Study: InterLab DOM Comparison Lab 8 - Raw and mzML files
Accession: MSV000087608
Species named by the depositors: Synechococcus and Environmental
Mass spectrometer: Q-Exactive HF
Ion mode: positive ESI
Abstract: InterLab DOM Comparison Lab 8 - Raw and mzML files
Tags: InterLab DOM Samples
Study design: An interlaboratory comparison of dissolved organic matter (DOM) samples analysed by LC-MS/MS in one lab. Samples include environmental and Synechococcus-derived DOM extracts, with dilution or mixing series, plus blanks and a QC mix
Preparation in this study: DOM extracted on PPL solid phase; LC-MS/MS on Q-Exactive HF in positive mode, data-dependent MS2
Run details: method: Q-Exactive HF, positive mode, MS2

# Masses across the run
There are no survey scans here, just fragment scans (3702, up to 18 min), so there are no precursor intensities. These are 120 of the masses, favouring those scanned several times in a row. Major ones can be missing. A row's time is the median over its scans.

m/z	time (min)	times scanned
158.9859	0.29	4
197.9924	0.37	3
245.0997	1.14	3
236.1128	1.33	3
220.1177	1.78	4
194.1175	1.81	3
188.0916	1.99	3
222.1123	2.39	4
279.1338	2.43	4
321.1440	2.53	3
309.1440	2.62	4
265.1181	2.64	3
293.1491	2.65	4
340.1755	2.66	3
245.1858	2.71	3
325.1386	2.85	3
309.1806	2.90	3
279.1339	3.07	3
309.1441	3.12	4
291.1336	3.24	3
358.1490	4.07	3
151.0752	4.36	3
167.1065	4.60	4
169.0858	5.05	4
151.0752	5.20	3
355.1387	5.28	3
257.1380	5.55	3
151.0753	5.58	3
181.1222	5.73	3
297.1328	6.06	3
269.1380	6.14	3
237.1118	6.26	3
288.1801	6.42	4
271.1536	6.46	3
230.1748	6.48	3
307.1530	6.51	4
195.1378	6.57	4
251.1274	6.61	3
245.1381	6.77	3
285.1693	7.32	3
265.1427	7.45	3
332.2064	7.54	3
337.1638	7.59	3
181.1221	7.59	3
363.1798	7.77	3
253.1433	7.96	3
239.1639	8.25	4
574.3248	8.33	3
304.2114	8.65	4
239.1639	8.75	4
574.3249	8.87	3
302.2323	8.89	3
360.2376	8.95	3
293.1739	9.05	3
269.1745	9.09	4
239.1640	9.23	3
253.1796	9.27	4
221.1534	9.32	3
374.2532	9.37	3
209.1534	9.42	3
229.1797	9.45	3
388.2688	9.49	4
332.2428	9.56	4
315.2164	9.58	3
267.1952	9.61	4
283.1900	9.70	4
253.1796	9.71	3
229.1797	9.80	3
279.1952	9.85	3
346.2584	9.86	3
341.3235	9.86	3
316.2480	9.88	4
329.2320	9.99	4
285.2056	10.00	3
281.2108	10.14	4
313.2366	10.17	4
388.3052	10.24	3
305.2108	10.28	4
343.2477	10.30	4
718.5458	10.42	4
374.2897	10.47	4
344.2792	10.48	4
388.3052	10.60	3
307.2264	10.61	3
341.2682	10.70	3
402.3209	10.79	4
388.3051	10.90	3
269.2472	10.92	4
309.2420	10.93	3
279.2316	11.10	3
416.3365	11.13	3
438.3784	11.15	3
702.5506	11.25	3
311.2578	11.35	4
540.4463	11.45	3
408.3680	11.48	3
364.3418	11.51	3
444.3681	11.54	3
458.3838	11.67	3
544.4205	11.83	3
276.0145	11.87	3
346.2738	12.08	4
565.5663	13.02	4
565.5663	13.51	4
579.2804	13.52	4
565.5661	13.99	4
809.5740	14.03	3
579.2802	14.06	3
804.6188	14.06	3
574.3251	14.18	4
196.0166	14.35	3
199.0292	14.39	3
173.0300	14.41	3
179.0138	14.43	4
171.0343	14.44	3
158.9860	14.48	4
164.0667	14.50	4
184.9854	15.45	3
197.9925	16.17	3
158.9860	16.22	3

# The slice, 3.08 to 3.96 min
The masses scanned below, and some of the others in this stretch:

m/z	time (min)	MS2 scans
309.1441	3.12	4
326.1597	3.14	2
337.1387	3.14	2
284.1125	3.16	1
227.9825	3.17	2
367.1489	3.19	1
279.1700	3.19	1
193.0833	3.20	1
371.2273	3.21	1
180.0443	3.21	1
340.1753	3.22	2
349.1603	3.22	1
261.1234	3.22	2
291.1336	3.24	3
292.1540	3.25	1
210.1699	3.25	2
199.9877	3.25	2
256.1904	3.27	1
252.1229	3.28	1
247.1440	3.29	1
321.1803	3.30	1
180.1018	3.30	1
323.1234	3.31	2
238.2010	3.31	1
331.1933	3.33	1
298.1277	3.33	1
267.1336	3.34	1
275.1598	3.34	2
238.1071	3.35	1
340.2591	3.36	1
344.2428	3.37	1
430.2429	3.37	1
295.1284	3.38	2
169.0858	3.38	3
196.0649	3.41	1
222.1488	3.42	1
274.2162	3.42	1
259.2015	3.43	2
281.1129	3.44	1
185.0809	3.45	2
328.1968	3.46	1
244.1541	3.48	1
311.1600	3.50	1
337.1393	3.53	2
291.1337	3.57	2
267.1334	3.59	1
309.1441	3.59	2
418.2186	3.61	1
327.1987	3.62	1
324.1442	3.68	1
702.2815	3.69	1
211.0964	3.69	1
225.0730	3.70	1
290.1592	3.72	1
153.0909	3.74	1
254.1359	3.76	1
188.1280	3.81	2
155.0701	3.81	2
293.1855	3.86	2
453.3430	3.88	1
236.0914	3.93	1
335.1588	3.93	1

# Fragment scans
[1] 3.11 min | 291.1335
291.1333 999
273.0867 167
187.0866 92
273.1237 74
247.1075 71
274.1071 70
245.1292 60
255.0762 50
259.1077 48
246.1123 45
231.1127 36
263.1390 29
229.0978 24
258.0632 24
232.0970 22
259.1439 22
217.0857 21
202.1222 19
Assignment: Composition C15H19N2O4+; not identified further. Possibly formed in the source. (p = 0.99).
Assigned peaks:
187.0866: C11H11N2O+
202.1222: C13H16NO+ (C2H3NO3 lost)
217.0857: C13H13O3+ (C2H6N2O lost)
229.0978: C13H13N2O2+ (C2H6O2 lost)
231.1127: C13H15N2O2+ (C2H4O2 lost)
232.0970: C13H14NO3+ (C2H5NO lost)
245.1292: C14H17N2O2+ (CH2O2 lost)
246.1123: C14H16NO3+ (CH3NO lost)
247.1075: C13H15N2O3+ (C2H4O lost)
259.1077: C14H15N2O3+ (CH4O lost)
263.1390: C14H19N2O3+ (CO lost)
273.1237: C15H17N2O3+ (H2O lost)
274.1071: C15H16NO4+ (NH3 lost)
291.1333: C15H19N2O4+ (precursor)

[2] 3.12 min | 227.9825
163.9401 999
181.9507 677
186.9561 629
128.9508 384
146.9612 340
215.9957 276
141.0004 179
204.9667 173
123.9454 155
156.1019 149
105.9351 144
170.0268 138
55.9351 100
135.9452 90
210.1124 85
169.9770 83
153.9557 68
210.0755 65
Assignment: Reads as inorganic or metal-containing ion. (p = 0.80)

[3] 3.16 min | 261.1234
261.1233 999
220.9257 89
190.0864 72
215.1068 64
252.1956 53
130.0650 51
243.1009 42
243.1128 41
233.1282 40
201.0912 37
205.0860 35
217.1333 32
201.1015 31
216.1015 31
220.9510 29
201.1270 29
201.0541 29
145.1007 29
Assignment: Tentative composition C14H17N2O3+. (p = 0.65).
Assigned peaks:
130.0650: C9H8N+
145.1007: C11H13+
190.0864: C11H12NO2+ (C3H5NO lost)
201.0541: C12H9O3+ (C2H8N2 lost)
201.0912: C13H13O2+ (CH4N2O lost)
205.0860: C12H13O3+ (C2H4N2 lost)
216.1015: C13H14NO2+ (CH3NO lost)
217.1333: C13H17N2O+ (CO2 lost)
233.1282: C13H17N2O2+ (CO lost)
243.1128: C14H15N2O2+ (H2O lost)
261.1233: C14H17N2O3+ (precursor)

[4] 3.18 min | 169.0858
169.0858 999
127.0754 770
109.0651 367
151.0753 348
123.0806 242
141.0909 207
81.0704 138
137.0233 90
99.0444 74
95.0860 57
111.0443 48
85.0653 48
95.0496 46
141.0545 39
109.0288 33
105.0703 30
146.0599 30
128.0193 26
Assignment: Ion C9H13O3+, likely [M+H]+ of C9H12O3; structure open. This scan alone may not settle the call. (p = 0.86).
Assigned peaks:
81.0704: C6H9+ (C3H4O3 lost)
85.0653: C5H9O+ (C4H4O2 lost)
95.0496: C6H7O+ (C3H6O2 lost)
95.0860: C7H11+ (C2H2O3 lost)
99.0444: C5H7O2+ (C4H6O lost)
109.0288: C6H5O2+ (C3H8O lost)
109.0651: C7H9O+ (C2H4O2 lost)
111.0443: C6H7O2+ (C3H6O lost)
123.0806: C8H11O+ (CH2O2 lost)
127.0754: C7H11O2+ (C2H2O lost)
141.0545: C7H9O3+ (C2H4 lost)
141.0909: C8H13O2+ (CO lost)
151.0753: C9H11O2+ (H2O lost)
169.0858: C9H13O3+ (precursor)
Chance of each structure for C9H12O3 [M+H]+:
3-methyl-4,7-dioxooct-2-enal, CC(=O)CCC(=O)C(C)=CC=O: 0.06
3-acetyl-4-methylhex-3-ene-2,5-dione, CC(=O)C(C)=C(C(C)=O)C(C)=O: 0.04
4-acetylhept-3-ene-2,6-dione, CC(=O)C=C(CC(C)=O)C(C)=O: 0.04
CC(=O)C1=C(C)OC2OCCC12: 0.04
none of these: 0.82

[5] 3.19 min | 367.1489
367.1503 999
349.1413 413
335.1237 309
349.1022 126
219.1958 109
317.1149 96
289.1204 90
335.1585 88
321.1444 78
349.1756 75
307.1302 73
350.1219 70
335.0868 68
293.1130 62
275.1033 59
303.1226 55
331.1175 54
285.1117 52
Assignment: Tentative composition C17H23N2O7+. This scan alone may not settle the call.

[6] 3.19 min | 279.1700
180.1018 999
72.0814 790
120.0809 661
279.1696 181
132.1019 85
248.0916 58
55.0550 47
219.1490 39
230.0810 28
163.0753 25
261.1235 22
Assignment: [M+H]+ of C15H22N2O3; a weak lead is COC(=O)C(Cc1ccccc1)NC(=O)C(N)C(C)C or something close to it. (p = 0.59).
Assigned peaks:
55.0550: C4H7+
72.0814: C4H10N+
120.0809: C8H10N+
132.1019: C6H14NO2+
180.1018: C10H14NO2+ (C5H9NO lost)
279.1696: C15H23N2O3+ (precursor)

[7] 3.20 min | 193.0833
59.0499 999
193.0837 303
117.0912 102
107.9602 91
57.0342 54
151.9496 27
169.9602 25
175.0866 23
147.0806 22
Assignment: Tentative composition C9H14NaO3+. The call may need more than this one scan. (p = 0.63).
Assigned peaks:
57.0342: C3H5O+
59.0499: C3H7O+
117.0912: C6H13O2+ (C3HNaO lost)
193.0837: C9H14NaO3+ (precursor)

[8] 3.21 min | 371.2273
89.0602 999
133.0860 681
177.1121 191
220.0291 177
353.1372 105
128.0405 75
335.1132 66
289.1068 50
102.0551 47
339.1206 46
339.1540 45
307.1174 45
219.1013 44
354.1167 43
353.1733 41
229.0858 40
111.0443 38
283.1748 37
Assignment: Likely Octaethylene glycol, OCCOCCOCCOCCOCCOCCOCCOCCO or a close isomer (C16H34O9, [M+H]+). (p = 0.74).
Assigned peaks:
89.0602: C4H9O2+
133.0860: C6H13O3+
177.1121: C8H17O4+
Chance of each structure for C16H34O9 [M+H]+:
Octaethylene glycol, OCCOCCOCCOCCOCCOCCOCCOCCO: 0.35
none of these: 0.65

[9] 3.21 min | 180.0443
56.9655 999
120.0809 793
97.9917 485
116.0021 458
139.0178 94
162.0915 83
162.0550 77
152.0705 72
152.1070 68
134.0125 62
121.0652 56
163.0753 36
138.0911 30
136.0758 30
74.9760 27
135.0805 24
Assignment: Reads as calcium adduct ion (CaC6H10N3O+). (p = 0.77)

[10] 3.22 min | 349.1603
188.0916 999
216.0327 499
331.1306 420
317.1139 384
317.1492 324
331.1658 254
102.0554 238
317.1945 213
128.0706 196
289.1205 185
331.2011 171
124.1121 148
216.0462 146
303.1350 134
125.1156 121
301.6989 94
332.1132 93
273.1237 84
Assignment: [M+H]+ of C14H24N2O8; a weak lead is O=C(O)CCN(CCC(=O)O)CCN(CCC(=O)O)CCC(=O)O or something close to it.

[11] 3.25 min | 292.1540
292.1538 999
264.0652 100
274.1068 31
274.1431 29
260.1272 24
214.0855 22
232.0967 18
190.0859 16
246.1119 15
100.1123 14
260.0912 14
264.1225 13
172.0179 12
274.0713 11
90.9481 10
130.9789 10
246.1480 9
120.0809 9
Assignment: Tentative composition C16H22NO4+.

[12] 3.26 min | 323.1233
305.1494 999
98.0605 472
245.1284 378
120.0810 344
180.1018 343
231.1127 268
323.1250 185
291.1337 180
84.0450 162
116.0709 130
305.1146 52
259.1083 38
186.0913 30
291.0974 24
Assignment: Tentative composition C15H19N2O6+. This scan alone may not settle the call. (p = 0.75).
Assigned peaks:
84.0450: C4H6NO+
98.0605: C5H8NO+
116.0709: C5H10NO2+
120.0810: C8H10N+
180.1018: C10H14NO2+
231.1127: C13H15N2O2+ (C2H4O4 lost)
245.1284: C14H17N2O2+ (CH2O4 lost)
305.1146: C15H17N2O5+ (H2O lost)
323.1250: C15H19N2O6+ (precursor)

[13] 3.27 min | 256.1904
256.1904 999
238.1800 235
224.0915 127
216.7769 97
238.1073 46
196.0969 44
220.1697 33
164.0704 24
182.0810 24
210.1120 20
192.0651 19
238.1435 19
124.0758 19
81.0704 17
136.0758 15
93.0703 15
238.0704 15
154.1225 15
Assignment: Tentative composition C14H26NO3+.

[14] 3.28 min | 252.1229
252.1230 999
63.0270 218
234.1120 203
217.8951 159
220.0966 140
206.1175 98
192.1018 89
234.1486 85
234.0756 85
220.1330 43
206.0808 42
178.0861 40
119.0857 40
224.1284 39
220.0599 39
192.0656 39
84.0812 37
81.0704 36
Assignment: Composition C13H18NO4+; not identified further. (p = 0.99).
Assigned peaks:
81.0704: C6H9+
84.0812: C5H10N+
119.0857: C9H11+
178.0861: C10H12NO2+ (C3H6O2 lost)
192.0656: C10H10NO3+ (C3H8O lost)
192.1018: C11H14NO2+ (C2H4O2 lost)
206.0808: C11H12NO3+ (C2H6O lost)
206.1175: C12H16NO2+ (CH2O2 lost)
220.0966: C12H14NO3+ (CH4O lost)
224.1284: C12H18NO3+ (CO lost)
234.1120: C13H16NO3+ (H2O lost)
252.1230: C13H18NO4+ (precursor)

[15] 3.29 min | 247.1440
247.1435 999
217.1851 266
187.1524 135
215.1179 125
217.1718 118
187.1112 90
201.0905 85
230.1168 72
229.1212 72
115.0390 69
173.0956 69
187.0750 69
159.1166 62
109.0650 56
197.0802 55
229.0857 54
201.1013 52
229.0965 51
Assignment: Tentative composition C14H19N2O2+. Possibly formed in the source.

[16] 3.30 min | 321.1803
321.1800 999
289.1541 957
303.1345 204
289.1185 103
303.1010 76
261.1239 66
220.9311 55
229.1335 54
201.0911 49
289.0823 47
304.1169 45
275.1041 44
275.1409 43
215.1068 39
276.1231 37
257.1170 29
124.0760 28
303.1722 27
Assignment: Reads as metal adduct ion. (p = 0.55)

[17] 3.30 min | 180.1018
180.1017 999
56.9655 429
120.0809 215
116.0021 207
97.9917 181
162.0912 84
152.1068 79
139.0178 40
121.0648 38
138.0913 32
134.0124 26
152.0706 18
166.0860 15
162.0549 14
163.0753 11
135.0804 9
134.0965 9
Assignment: Ion C10H14NO2+, likely [M+H]+ of C10H13NO2; structure open.

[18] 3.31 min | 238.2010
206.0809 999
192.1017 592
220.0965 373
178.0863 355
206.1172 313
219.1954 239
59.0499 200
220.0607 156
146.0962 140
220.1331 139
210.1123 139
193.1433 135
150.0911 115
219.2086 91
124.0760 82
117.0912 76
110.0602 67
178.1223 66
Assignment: Tentative composition C11H28NO4+. The call may need more than this one scan.

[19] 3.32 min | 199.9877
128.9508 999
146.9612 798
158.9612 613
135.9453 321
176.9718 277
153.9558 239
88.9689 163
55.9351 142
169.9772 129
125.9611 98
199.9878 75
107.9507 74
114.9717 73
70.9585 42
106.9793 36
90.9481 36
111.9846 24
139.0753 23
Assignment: Reads as inorganic or metal-containing ion. (p = 0.80)

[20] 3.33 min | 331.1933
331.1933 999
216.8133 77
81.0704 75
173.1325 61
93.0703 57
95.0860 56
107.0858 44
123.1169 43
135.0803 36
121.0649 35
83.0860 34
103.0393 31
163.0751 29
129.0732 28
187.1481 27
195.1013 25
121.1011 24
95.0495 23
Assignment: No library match. Formula: undetermined. By mass alone: 173.1325 C13H17+, 123.1169 C9H15+, 121.1011 C9H13+, 121.0649 C8H9O+, 107.0858 C8H11+, 103.0393 C4H7O3+, 95.0860 C7H11+, 95.0495 C6H7O+, 93.0703 C7H9+, 83.0860 C6H11+, 81.0704 C6H9+.

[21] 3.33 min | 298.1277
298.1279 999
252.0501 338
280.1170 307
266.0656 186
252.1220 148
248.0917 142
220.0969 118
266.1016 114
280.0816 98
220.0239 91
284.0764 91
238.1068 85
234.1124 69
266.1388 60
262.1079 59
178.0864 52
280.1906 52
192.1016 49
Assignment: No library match. Formula: undetermined. Mass differences fit H2O to 280.1170, CH4O to 266.1016, CH2O2 to 252.1220, C2H4O2 to 238.1068.

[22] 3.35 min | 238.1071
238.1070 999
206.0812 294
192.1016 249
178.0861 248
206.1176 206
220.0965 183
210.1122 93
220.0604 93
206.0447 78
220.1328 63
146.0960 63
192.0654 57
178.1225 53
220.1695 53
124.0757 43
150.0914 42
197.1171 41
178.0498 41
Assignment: Ion C12H16NO4+, likely [M+H]+ of C12H15NO4; structure open. (p = 0.84).
Assigned peaks:
124.0757: C7H10NO+
146.0960: C10H12N+ (C2H4O4 lost)
150.0914: C9H12NO+ (C3H4O3 lost)
178.0498: C9H8NO3+ (C3H8O lost)
178.0861: C10H12NO2+ (C2H4O2 lost)
192.0654: C10H10NO3+ (C2H6O lost)
192.1016: C11H14NO2+ (CH2O2 lost)
206.0812: C11H12NO3+ (CH4O lost)
210.1122: C11H16NO3+ (CO lost)
220.0965: C12H14NO3+ (H2O lost)
238.1070: C12H16NO4+ (precursor)

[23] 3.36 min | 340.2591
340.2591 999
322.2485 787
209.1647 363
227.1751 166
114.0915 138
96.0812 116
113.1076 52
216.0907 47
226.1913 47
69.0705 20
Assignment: [M+H]+ of C18H33N3O3, probably O=C1CCCCCNC(=O)CCCCCNC(=O)CCCCCN1. (p = 0.75). Class: Lactams.
Assigned peaks:
96.0812: C6H10N+
113.1076: C6H13N2+
114.0915: C6H12NO+
209.1647: C12H21N2O+
226.1913: C12H24N3O+
227.1751: C12H23N2O2+
322.2485: C18H32N3O2+ (H2O lost)
340.2591: C18H34N3O3+ (precursor)
Chance of each structure for C18H33N3O3 [M+H]+:
O=C1CCCCCNC(=O)CCCCCNC(=O)CCCCCN1: 0.75
none of these: 0.25

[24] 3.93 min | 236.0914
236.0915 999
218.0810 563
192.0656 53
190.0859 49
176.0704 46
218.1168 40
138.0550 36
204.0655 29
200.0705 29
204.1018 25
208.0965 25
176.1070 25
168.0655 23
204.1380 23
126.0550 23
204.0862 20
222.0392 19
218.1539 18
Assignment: Composition C12H14NO4+; not identified further. (p = 1.00).
Assigned peaks:
126.0550: C6H8NO2+
138.0550: C7H8NO2+ (C5H6O2 lost)
168.0655: C8H10NO3+ (C4H4O lost)
176.0704: C10H10NO2+ (C2H4O2 lost)
190.0859: C11H12NO2+ (CH2O2 lost)
192.0656: C10H10NO3+ (C2H4O lost)
200.0705: C12H10NO2+ (2 H2O lost)
204.0655: C11H10NO3+ (CH4O lost)
208.0965: C11H14NO3+ (CO lost)
218.0810: C12H12NO3+ (H2O lost)
236.0915: C12H14NO4+ (precursor)

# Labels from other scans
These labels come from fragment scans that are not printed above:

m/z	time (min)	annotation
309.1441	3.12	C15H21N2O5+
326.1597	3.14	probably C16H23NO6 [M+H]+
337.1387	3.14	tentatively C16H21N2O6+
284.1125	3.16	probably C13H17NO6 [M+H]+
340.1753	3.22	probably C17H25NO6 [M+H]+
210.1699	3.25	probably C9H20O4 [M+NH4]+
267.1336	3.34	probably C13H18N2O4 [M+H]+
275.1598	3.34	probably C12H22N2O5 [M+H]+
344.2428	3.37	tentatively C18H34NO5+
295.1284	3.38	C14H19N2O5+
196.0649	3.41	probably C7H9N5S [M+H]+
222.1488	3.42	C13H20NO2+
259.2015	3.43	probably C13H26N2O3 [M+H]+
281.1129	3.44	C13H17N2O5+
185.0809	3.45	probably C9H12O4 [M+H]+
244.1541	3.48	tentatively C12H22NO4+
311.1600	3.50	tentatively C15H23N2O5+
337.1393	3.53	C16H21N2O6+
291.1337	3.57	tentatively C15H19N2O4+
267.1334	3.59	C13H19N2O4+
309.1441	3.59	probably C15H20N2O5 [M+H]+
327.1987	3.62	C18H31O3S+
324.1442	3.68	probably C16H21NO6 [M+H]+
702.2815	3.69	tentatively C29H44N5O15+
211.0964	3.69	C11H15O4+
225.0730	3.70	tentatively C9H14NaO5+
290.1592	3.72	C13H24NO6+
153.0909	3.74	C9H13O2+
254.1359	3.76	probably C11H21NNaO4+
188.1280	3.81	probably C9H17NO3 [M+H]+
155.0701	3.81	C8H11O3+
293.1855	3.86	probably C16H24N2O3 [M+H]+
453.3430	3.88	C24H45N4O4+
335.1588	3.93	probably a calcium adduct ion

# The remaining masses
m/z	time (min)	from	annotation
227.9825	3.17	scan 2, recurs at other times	probably an inorganic or metal-containing ion (perhaps background, or a peak's tail)
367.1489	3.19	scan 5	tentatively C17H23N2O7+
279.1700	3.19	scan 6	tentatively COC(=O)C(Cc1ccccc1)NC(=O)C(N)C(C)C or an isomer, C15H22N2O3 [M+H]+
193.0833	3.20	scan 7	tentatively C9H14NaO3+
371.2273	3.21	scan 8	likely Octaethylene glycol or an isomer, C16H34O9 [M+H]+, usually a lab contaminant
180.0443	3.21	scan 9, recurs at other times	probably a calcium adduct ion (perhaps background, or a peak's tail)
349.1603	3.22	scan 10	tentatively O=C(O)CCN(CCC(=O)O)CCN(CCC(=O)O)CCC(=O)O or an isomer, C14H24N2O8 [M+H]+, usually a lab contaminant
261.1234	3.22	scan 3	tentatively C14H17N2O3+
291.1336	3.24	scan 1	C15H19N2O4+
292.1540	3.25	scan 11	tentatively C16H22NO4+
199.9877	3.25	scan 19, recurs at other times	probably an inorganic or metal-containing ion (perhaps background, or a peak's tail)
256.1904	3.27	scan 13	tentatively C14H26NO3+
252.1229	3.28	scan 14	C13H18NO4+
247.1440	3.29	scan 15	tentatively C14H19N2O2+
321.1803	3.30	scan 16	probably a metal adduct ion
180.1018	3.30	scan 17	probably C10H13NO2 [M+H]+
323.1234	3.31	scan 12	tentatively C15H19N2O6+
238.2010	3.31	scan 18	tentatively C11H28NO4+
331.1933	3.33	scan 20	unknown
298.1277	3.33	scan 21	unknown
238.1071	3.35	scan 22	probably C12H15NO4 [M+H]+
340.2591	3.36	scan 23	likely O=C1CCCCCNC(=O)CCCCCNC(=O)CCCCCN1, C18H33N3O3 [M+H]+, usually a lab contaminant
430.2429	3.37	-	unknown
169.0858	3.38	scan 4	probably C9H12O3 [M+H]+
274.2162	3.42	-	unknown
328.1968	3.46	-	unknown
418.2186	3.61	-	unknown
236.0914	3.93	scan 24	C12H14NO4+